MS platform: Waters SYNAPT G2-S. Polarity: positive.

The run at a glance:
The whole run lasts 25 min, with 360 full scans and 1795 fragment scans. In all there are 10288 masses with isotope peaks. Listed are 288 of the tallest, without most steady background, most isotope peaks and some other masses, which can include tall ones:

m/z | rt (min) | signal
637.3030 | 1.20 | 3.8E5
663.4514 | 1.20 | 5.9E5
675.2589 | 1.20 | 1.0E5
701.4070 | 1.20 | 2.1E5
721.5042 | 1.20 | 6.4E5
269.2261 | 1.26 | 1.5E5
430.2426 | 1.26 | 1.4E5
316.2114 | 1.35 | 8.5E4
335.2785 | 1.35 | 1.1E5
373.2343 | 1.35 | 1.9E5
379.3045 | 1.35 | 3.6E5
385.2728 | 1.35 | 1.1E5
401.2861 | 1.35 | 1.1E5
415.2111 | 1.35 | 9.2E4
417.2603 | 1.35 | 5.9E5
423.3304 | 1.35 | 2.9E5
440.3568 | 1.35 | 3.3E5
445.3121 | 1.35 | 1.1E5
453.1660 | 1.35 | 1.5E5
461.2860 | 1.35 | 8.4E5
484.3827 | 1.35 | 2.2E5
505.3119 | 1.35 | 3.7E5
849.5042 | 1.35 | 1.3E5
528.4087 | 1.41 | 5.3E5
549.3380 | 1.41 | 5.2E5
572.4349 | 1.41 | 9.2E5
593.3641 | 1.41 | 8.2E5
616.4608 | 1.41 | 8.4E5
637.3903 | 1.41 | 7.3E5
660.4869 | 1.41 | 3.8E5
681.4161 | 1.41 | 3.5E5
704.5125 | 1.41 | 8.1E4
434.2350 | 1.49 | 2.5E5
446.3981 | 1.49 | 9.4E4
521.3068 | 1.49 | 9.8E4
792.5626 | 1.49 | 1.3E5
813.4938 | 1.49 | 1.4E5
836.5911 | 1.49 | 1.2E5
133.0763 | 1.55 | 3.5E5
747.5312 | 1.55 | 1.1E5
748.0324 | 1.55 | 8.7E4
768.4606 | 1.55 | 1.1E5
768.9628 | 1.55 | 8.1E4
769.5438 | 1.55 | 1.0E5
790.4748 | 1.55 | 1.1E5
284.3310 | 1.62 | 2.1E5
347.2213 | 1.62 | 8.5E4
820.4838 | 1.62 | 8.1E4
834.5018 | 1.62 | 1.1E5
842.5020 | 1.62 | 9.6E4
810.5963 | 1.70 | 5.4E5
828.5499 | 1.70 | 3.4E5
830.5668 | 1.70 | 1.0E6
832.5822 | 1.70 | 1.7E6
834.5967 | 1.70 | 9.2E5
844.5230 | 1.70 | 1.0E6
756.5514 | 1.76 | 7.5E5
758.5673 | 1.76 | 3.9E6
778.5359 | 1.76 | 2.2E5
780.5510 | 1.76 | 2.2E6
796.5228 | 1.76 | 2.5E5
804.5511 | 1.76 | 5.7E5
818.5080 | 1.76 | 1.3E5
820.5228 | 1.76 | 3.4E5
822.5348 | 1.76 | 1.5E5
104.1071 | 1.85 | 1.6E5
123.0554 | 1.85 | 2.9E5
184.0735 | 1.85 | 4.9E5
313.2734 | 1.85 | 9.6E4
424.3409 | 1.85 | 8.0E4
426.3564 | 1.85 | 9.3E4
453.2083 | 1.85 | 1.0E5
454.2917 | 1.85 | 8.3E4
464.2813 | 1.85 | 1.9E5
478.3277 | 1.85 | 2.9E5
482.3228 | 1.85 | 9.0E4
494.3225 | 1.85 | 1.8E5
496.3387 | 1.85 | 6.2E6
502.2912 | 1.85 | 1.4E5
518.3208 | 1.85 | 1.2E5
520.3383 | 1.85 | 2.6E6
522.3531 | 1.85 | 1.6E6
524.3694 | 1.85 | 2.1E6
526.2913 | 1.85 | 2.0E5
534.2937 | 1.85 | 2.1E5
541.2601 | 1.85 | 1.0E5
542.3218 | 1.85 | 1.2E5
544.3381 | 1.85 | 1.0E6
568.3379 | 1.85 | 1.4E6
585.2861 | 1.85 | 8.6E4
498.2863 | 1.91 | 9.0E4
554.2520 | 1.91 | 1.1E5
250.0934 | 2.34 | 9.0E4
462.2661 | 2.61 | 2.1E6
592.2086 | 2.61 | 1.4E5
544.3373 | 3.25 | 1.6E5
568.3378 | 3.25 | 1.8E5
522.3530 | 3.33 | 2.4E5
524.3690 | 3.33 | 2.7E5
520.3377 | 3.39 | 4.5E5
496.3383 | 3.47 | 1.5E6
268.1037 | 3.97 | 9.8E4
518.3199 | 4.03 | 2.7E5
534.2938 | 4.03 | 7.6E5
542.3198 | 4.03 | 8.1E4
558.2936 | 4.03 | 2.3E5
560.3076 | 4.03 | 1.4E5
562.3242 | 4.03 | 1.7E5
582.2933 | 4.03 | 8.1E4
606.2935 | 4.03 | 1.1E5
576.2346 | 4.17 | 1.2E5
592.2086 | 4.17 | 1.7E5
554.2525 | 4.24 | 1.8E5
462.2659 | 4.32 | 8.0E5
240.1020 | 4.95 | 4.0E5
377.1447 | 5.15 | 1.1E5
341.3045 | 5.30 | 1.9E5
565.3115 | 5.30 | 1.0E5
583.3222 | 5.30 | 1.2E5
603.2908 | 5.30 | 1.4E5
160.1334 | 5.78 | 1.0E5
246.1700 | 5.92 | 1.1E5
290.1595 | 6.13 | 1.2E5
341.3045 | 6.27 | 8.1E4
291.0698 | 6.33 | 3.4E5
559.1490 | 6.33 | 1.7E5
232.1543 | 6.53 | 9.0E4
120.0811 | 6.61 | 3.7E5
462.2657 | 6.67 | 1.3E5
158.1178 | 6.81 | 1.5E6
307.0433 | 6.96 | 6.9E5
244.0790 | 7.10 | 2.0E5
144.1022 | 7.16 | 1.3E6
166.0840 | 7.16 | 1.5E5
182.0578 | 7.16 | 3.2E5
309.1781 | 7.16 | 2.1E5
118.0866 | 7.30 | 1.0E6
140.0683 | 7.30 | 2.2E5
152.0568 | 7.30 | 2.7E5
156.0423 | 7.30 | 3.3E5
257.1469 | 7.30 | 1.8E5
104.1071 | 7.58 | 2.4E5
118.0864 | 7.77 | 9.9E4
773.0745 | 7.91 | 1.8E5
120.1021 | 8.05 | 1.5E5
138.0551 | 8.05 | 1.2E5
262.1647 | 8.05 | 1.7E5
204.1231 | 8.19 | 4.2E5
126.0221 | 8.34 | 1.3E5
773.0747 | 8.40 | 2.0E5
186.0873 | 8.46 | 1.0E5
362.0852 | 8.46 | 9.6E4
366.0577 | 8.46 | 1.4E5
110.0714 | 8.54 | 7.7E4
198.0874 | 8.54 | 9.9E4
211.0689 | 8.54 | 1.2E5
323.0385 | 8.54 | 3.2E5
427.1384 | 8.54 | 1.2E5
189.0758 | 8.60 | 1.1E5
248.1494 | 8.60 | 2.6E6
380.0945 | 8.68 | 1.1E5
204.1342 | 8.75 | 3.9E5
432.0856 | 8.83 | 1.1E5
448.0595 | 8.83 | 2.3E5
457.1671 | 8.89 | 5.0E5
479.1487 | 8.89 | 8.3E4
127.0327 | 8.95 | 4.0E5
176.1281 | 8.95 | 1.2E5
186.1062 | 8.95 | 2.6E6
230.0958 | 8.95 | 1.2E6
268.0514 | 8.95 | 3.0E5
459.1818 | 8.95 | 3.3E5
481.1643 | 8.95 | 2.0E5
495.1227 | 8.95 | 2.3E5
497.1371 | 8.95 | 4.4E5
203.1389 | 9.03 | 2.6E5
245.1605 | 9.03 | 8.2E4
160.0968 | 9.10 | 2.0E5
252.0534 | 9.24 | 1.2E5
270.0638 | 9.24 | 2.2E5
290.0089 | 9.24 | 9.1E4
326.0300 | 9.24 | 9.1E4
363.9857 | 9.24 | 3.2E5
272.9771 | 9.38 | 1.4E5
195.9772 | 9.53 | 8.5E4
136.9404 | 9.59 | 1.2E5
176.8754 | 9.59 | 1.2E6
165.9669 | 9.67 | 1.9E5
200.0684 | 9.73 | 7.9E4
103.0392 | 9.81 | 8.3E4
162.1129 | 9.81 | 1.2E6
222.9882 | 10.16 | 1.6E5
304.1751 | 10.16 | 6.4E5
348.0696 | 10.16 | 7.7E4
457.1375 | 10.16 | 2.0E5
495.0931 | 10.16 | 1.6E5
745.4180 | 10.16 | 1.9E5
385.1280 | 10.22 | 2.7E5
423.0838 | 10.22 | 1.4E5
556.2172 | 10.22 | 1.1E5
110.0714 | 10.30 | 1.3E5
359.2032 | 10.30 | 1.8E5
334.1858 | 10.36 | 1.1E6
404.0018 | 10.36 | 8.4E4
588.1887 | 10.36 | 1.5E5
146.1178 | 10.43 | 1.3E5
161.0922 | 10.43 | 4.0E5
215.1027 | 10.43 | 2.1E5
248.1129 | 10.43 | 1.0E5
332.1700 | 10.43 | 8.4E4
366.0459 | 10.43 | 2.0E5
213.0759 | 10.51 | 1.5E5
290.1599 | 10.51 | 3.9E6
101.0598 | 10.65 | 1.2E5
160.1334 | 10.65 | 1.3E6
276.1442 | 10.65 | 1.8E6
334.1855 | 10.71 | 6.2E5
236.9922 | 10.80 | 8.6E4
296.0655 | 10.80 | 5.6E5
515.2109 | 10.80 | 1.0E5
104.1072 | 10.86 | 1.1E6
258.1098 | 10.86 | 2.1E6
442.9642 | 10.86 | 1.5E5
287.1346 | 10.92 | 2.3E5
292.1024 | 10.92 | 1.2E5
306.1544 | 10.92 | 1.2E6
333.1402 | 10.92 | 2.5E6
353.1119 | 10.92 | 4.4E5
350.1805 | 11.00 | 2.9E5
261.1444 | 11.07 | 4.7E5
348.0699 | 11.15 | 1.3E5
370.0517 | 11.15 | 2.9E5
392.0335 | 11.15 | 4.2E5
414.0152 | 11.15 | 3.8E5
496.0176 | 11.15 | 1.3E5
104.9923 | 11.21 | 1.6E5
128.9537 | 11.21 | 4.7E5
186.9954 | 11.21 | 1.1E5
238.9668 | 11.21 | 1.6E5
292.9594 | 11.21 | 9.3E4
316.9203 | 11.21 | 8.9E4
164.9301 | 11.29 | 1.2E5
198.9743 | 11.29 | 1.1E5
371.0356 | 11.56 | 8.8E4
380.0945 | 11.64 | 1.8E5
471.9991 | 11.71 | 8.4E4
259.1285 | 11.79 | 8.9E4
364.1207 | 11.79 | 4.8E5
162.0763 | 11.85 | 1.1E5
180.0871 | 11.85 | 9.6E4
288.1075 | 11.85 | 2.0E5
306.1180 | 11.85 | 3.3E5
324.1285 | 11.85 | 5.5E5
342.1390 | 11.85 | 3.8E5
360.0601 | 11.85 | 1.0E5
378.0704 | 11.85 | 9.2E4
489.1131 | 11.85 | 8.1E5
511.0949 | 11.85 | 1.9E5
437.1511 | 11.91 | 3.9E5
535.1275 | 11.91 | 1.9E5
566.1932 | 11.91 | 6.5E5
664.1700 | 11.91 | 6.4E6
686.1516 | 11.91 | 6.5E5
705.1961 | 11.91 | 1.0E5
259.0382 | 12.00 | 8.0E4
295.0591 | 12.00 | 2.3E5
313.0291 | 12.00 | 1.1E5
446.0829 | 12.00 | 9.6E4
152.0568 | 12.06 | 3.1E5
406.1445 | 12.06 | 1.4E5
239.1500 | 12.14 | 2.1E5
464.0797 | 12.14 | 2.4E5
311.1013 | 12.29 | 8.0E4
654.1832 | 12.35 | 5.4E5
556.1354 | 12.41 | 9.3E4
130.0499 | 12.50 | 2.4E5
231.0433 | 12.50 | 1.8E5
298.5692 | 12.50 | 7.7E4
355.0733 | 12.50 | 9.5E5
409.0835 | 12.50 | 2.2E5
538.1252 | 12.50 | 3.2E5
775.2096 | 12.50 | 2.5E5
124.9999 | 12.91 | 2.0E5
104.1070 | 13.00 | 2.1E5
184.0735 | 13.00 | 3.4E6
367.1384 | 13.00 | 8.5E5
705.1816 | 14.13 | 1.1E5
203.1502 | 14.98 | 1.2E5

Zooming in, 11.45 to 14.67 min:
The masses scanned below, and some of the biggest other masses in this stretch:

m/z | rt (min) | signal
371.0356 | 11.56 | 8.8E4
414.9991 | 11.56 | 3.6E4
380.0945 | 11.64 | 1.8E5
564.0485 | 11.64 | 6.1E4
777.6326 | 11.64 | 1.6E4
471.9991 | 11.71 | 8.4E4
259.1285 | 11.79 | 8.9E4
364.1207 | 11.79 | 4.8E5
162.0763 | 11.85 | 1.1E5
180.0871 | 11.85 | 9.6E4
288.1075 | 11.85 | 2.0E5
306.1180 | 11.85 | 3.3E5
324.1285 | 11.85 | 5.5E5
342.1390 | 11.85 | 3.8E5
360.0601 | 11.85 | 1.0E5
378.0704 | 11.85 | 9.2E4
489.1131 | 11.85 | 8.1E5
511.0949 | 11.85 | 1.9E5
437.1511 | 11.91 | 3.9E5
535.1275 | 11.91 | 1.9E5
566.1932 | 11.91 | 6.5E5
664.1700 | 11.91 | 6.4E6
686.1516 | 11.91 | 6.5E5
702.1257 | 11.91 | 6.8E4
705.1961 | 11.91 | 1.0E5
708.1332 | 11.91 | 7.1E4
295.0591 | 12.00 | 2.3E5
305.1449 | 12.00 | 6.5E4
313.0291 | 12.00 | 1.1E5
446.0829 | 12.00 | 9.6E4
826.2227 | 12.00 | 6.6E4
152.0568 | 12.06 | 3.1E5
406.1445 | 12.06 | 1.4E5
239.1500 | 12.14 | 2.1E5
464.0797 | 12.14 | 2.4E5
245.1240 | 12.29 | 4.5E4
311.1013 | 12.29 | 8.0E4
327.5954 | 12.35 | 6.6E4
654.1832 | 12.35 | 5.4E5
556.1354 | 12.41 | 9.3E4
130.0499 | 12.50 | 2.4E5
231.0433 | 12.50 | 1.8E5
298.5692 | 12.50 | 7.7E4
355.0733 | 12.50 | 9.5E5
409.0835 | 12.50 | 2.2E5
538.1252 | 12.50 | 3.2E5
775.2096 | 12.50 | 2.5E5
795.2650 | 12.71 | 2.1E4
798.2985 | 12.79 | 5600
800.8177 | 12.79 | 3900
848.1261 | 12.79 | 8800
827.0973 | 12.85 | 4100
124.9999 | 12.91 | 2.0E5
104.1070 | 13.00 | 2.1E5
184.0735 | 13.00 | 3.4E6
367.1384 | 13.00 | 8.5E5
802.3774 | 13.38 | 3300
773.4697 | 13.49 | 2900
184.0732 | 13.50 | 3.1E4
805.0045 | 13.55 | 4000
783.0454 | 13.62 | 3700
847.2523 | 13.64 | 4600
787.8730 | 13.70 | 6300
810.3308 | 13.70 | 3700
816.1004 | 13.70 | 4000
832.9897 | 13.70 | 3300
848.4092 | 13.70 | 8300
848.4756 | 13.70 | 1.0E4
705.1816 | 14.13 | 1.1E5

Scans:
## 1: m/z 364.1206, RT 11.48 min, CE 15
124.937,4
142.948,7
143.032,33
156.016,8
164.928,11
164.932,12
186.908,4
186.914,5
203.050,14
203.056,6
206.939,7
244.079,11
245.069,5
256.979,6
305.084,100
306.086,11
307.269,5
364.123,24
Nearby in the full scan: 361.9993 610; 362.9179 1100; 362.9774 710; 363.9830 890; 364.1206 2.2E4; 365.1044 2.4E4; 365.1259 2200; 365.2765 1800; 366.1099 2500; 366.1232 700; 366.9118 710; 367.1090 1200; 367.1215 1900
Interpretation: C12H23NNaO10+; most likely C12H23NO10 as [M+Na]+. No structure assigned. A better scan would help confirm this. (p = 0.92).
Peak formulas, by exact mass:
143.032 = C4H8NaO4+
203.056 = C8H11O6+
244.079 = C8H15NNaO6+ (loss of C4H8O4)
305.084 = C10H18NaO9+ (loss of C2H5NO)
364.123 = C12H23NNaO10+ (precursor)

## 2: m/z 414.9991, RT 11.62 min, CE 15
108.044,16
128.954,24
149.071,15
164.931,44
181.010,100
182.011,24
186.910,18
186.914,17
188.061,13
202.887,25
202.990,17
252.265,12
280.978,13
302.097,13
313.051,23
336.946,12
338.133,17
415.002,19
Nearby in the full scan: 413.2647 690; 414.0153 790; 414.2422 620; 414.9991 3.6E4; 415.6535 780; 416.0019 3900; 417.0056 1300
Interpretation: Unknown.

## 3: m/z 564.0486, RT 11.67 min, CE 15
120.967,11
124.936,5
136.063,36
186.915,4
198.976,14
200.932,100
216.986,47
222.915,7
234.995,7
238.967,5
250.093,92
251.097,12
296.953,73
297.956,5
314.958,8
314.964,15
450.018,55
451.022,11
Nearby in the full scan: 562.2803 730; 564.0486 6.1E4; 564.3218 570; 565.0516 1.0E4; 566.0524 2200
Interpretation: Ion formula C15H21N5NaO13P2+; adduct and structure open.

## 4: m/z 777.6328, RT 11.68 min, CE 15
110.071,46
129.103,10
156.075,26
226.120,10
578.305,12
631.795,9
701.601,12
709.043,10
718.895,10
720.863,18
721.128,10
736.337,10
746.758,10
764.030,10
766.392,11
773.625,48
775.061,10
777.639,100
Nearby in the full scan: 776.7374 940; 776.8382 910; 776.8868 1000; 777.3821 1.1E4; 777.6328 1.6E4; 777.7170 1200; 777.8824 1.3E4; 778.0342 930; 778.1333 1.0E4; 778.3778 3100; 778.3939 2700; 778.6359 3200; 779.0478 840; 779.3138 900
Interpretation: By mass alone: 129.103 C6H13N2O+, 110.071 C5H8N3+. Often a marker: 110.071 (histidine immonium); isomers are possible. The spectrum may be mixed.

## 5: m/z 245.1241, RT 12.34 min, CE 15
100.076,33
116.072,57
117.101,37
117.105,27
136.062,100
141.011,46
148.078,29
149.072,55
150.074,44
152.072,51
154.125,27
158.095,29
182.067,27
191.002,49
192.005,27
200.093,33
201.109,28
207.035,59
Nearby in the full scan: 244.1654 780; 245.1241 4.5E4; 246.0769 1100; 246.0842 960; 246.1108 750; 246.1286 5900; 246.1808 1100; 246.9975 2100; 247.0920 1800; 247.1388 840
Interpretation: By mass alone: 100.076 C5H10NO+.

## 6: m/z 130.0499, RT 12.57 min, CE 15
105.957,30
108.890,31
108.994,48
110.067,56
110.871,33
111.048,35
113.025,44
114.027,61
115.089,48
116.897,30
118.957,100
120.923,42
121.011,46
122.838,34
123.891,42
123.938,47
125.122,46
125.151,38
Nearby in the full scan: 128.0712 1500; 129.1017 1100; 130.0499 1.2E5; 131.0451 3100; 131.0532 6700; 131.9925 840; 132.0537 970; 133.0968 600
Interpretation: Ion formula probably C5H8NO3+. Much of the strong signal is not assigned to this ion.

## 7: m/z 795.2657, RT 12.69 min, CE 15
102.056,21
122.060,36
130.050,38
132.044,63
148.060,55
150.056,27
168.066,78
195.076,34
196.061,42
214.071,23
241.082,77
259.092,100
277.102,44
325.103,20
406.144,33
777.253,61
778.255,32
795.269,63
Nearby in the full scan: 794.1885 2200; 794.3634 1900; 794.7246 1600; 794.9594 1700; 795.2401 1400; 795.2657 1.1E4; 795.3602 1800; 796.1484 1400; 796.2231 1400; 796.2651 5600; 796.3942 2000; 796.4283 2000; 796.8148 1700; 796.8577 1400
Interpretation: By mass alone: 168.066 C8H10NO3+, 130.050 C5H8NO3+. The spectrum may be mixed.

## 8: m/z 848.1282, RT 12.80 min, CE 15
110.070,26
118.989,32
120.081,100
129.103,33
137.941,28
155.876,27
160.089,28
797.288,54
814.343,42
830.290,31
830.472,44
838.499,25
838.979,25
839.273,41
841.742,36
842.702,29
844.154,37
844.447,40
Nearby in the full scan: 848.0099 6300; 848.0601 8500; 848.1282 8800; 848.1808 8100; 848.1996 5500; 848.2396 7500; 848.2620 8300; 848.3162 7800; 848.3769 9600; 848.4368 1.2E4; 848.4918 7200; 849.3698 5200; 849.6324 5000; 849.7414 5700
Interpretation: By mass alone: 129.103 C6H13N2O+, 120.081 C8H10N+. Often a marker: 120.081 (phenylalanine immonium); isomers are possible. The spectrum may be mixed.

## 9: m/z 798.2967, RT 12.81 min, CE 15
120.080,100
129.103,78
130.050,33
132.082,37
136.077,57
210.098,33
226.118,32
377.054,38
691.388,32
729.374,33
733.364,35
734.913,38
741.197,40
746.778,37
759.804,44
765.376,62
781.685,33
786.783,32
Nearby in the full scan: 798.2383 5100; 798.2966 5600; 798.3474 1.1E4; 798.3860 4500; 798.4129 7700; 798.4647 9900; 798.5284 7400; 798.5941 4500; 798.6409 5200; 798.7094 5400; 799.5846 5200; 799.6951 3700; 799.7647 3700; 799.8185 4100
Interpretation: By mass alone: 130.050 C5H8NO3+, 129.103 C6H13N2O+, 120.080 C8H10N+. Often a marker: 120.080 (phenylalanine immonium); isomers are possible. The spectrum may be mixed.

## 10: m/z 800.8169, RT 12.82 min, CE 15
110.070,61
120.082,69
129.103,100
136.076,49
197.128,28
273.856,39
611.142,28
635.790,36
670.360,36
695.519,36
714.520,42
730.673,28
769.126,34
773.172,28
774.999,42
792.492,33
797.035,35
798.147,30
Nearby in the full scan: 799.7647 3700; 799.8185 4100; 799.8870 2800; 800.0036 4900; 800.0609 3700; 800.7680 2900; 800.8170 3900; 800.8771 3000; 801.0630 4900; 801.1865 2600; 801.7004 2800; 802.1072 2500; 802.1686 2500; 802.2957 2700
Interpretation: By mass alone: 136.076 C8H10NO+, 129.103 C6H13N2O+. Often a marker: 136.076 (tyrosine immonium); isomers are possible. The spectrum may be mixed.

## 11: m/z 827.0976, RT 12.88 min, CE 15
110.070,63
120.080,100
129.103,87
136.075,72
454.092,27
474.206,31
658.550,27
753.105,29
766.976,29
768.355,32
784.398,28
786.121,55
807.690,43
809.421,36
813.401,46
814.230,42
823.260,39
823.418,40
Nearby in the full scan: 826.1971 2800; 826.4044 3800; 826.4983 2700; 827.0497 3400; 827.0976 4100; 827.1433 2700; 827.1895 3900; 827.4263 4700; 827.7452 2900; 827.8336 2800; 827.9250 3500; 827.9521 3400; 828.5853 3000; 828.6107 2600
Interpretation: By mass alone: 129.103 C6H13N2O+, 120.080 C8H10N+. Often a marker: 120.080 (phenylalanine immonium); isomers are possible. The spectrum may be mixed.

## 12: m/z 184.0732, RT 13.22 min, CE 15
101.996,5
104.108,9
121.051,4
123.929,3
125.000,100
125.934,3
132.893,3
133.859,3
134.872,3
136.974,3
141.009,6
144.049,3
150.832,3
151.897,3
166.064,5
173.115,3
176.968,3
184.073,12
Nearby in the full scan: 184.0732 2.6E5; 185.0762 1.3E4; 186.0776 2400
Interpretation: Ion formula probably C5H15NO4P+. A better scan would help confirm this. (p = 0.83).
Peak formulas, by exact mass:
125.000 = C2H6O4P+ (loss of C3H9N)
166.064 = C5H13NO3P+ (loss of H2O)
184.073 = C5H15NO4P+ (precursor)

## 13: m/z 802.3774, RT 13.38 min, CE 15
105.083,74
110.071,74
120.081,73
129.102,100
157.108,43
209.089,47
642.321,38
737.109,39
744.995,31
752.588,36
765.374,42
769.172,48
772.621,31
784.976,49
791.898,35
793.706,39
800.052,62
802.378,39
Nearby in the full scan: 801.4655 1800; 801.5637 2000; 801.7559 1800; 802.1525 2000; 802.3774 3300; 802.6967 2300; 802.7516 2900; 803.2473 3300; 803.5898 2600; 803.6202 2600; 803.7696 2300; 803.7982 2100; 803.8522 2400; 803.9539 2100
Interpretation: By mass alone: 157.108 C6H13N4O+, 120.081 C8H10N+, 110.071 C5H8N3+. Often a marker: 120.081 (phenylalanine immonium), 110.071 (histidine immonium); isomers are possible. The spectrum may be mixed.

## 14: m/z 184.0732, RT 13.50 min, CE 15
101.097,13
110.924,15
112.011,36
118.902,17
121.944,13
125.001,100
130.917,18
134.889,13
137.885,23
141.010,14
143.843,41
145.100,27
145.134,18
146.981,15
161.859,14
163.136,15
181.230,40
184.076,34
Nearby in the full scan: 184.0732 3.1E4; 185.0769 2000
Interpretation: Ion formula C5H15NO4P+; adduct and structure open. A better scan would help confirm this. Much of the strong signal is not assigned to this ion.

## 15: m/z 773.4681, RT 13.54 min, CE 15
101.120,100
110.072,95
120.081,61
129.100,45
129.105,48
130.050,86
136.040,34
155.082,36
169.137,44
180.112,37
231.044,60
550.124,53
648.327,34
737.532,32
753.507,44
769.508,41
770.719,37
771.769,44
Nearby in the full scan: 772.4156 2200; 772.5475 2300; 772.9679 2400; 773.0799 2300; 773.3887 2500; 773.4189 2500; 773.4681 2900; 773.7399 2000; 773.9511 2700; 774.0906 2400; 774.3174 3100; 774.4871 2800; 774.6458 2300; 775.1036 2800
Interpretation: By mass alone: 130.050 C5H8NO3+, 120.081 C8H10N+. Often a marker: 120.081 (phenylalanine immonium); isomers are possible. The spectrum may be mixed.

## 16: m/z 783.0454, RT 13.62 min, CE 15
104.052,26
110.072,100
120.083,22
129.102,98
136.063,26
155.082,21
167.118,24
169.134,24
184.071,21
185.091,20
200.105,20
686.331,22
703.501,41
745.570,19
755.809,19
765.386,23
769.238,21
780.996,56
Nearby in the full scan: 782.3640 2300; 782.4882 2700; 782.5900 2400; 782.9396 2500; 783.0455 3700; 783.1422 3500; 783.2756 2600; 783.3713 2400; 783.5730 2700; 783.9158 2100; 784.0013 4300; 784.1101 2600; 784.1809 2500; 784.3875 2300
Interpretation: By mass alone: 167.118 C9H15N2O+, 129.102 C6H13N2O+. The spectrum may be mixed.

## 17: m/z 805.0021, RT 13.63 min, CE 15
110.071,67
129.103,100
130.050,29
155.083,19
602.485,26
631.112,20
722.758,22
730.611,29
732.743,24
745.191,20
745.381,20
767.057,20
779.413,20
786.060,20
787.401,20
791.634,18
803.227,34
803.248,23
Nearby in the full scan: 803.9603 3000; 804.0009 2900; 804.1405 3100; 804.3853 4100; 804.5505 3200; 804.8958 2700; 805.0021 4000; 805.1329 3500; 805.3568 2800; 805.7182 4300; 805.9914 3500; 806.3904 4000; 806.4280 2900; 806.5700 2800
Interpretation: By mass alone: 130.050 C5H8NO3+, 129.103 C6H13N2O+, 110.071 C5H8N3+. Often a marker: 110.071 (histidine immonium); isomers are possible. The spectrum may be mixed.

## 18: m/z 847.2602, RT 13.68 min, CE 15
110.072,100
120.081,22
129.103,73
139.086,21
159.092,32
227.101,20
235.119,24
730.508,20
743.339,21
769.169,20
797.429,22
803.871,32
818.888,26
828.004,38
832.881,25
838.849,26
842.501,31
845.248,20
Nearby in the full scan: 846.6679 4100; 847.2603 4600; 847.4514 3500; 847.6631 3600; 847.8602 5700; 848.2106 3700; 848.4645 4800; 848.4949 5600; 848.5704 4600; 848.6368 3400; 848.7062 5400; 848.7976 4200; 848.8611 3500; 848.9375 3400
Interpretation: By mass alone: 159.092 C10H11N2+, 129.103 C6H13N2O+, 120.081 C8H10N+. Often a marker: 159.092 (tryptophan immonium), 120.081 (phenylalanine immonium); isomers are possible. The spectrum may be mixed.

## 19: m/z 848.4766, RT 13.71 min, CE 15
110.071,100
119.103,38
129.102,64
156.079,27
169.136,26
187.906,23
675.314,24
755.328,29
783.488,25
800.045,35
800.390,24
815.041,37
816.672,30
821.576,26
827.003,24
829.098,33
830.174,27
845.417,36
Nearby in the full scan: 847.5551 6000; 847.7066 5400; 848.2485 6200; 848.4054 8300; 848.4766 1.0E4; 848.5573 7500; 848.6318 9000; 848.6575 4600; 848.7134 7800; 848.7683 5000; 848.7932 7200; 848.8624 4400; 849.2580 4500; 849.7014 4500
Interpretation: By mass alone: 129.102 C6H13N2O+, 110.071 C5H8N3+. Often a marker: 110.071 (histidine immonium); isomers are possible. The spectrum may be mixed.

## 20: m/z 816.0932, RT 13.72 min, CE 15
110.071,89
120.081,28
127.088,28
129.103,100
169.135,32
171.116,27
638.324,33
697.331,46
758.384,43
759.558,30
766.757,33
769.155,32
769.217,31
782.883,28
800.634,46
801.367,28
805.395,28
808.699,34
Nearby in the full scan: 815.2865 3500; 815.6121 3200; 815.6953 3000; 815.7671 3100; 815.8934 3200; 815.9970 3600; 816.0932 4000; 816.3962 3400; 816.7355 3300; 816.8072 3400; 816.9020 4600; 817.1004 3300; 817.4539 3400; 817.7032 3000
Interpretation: By mass alone: 171.116 C13H15+, 169.135 C9H17N2O+, 129.103 C6H13N2O+, 120.081 C8H10N+, 110.071 C5H8N3+. Often a marker: 120.081 (phenylalanine immonium), 110.071 (histidine immonium); isomers are possible. The spectrum may be mixed.

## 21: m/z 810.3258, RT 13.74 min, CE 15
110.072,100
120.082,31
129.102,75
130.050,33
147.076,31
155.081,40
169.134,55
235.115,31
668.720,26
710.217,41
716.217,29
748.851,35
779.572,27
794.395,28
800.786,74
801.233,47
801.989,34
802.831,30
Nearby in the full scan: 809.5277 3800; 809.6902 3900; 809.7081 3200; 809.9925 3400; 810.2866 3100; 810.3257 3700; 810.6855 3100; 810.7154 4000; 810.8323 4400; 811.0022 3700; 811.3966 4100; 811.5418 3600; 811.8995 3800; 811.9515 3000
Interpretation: By mass alone: 147.076 C5H11N2O3+, 130.050 C5H8NO3+, 120.082 C8H10N+. Often a marker: 120.082 (phenylalanine immonium); isomers are possible. The spectrum may be mixed.

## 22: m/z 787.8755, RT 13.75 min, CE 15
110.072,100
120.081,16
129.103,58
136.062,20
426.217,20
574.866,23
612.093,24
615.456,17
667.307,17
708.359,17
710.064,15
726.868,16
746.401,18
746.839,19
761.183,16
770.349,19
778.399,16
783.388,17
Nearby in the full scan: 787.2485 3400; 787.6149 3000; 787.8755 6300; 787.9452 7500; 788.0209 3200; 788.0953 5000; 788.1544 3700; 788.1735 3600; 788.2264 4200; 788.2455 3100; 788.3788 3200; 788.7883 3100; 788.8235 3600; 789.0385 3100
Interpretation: By mass alone: 129.103 C6H13N2O+, 120.081 C8H10N+. Often a marker: 120.081 (phenylalanine immonium); isomers are possible. The spectrum may be mixed.

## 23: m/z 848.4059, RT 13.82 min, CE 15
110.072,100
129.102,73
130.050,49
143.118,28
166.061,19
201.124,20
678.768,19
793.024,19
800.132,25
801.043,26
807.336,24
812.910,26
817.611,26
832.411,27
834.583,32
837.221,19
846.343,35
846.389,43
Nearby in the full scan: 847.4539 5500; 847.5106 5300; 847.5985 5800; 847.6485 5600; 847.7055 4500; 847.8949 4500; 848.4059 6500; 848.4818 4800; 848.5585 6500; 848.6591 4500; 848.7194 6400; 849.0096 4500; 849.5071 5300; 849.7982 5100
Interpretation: By mass alone: 143.118 C7H15N2O+, 130.050 C5H8NO3+, 129.102 C6H13N2O+. The spectrum may be mixed.

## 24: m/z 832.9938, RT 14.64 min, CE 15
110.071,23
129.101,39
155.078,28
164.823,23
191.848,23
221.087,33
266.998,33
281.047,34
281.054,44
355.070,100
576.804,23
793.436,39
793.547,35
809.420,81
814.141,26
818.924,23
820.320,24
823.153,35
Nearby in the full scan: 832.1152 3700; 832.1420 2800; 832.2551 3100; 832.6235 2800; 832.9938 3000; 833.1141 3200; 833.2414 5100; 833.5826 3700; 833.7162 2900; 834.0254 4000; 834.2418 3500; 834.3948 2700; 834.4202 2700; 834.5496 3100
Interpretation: By mass alone: 110.071 C5H8N3+. Often a marker: 110.071 (histidine immonium); isomers are possible. The spectrum may be mixed.

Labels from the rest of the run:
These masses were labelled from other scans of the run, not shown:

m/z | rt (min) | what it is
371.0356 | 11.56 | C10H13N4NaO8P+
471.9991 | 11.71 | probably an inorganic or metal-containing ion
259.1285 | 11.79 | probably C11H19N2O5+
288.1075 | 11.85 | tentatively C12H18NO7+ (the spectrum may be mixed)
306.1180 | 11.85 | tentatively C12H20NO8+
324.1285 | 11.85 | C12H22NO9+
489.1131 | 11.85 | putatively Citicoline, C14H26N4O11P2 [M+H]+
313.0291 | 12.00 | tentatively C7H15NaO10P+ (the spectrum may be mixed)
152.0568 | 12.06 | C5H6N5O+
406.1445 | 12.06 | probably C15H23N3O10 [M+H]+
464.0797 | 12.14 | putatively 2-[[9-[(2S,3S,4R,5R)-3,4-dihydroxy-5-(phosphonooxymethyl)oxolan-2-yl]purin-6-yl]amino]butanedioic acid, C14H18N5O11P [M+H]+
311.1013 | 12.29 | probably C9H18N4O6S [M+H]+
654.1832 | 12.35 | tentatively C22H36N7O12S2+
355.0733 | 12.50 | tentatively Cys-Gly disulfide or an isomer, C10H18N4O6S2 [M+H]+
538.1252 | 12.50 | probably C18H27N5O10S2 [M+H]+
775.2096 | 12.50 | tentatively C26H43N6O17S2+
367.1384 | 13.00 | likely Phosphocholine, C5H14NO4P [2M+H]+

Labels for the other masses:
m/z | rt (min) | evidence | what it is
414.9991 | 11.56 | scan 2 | no label
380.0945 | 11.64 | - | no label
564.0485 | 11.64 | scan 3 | probably C15H21N5NaO13P2+
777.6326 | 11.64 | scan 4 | no label
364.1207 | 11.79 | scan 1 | probably C12H23NO10 [M+Na]+
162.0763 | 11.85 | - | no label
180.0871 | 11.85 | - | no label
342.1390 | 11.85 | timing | probably [M+H]+ of the molecule that gives 364.1207 (C12H23NO10)
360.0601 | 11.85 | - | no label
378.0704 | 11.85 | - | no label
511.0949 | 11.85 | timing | probably [M+Na]+ of the molecule that gives 489.1131 (putatively Citicoline)
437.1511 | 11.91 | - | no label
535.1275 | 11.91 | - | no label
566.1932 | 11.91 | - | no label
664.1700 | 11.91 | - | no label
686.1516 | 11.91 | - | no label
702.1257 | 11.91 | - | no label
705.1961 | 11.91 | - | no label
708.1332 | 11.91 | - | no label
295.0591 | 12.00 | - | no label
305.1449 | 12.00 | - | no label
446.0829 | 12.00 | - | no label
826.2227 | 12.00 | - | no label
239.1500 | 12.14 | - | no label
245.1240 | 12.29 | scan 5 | no label
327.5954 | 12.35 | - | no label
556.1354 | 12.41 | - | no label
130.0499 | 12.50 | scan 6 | tentatively C5H8NO3+ (the spectrum may be mixed)
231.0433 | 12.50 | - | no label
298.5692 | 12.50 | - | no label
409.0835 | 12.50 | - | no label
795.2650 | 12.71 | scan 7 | no label
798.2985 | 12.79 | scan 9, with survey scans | probably an isotope peak of 797.2913
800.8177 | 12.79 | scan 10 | no label
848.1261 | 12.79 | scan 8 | no label
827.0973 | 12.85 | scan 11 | no label
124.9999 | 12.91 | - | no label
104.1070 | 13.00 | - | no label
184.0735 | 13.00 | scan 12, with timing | probably [M+H]+ of the molecule that gives 367.1384 (likely Phosphocholine)
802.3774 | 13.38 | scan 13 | no label
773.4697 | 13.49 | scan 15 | no label
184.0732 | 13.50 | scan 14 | probably C5H15NO4P+ (the spectrum may be mixed)
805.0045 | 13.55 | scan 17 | no label
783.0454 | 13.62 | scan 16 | no label
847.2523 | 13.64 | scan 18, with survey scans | probably an isotope peak of 846.9083
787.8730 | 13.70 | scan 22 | no label
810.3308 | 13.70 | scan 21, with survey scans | probably an isotope peak of 810.0063
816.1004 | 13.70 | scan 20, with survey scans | probably an isotope peak of 815.4243
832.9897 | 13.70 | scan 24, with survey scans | probably an isotope peak of 832.4900
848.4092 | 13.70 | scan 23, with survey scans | probably an isotope peak of 848.0858
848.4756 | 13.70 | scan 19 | no label
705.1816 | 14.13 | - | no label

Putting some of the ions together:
- At 11.79 min, 2 masses probably come from one molecule, C12H23NO10: 364.1207 [M+Na]+ and 342.1390 [M+H]+.
- At 11.85 min, 2 masses probably come from one molecule, putatively Citicoline (C14H26N4O11P2): 489.1131 [M+H]+ and 511.0949 [M+Na]+.
- At 13.00 min, 2 masses probably come from one molecule, likely Phosphocholine (C5H14NO4P): 367.1384 [2M+H]+ and 184.0735 [M+H]+.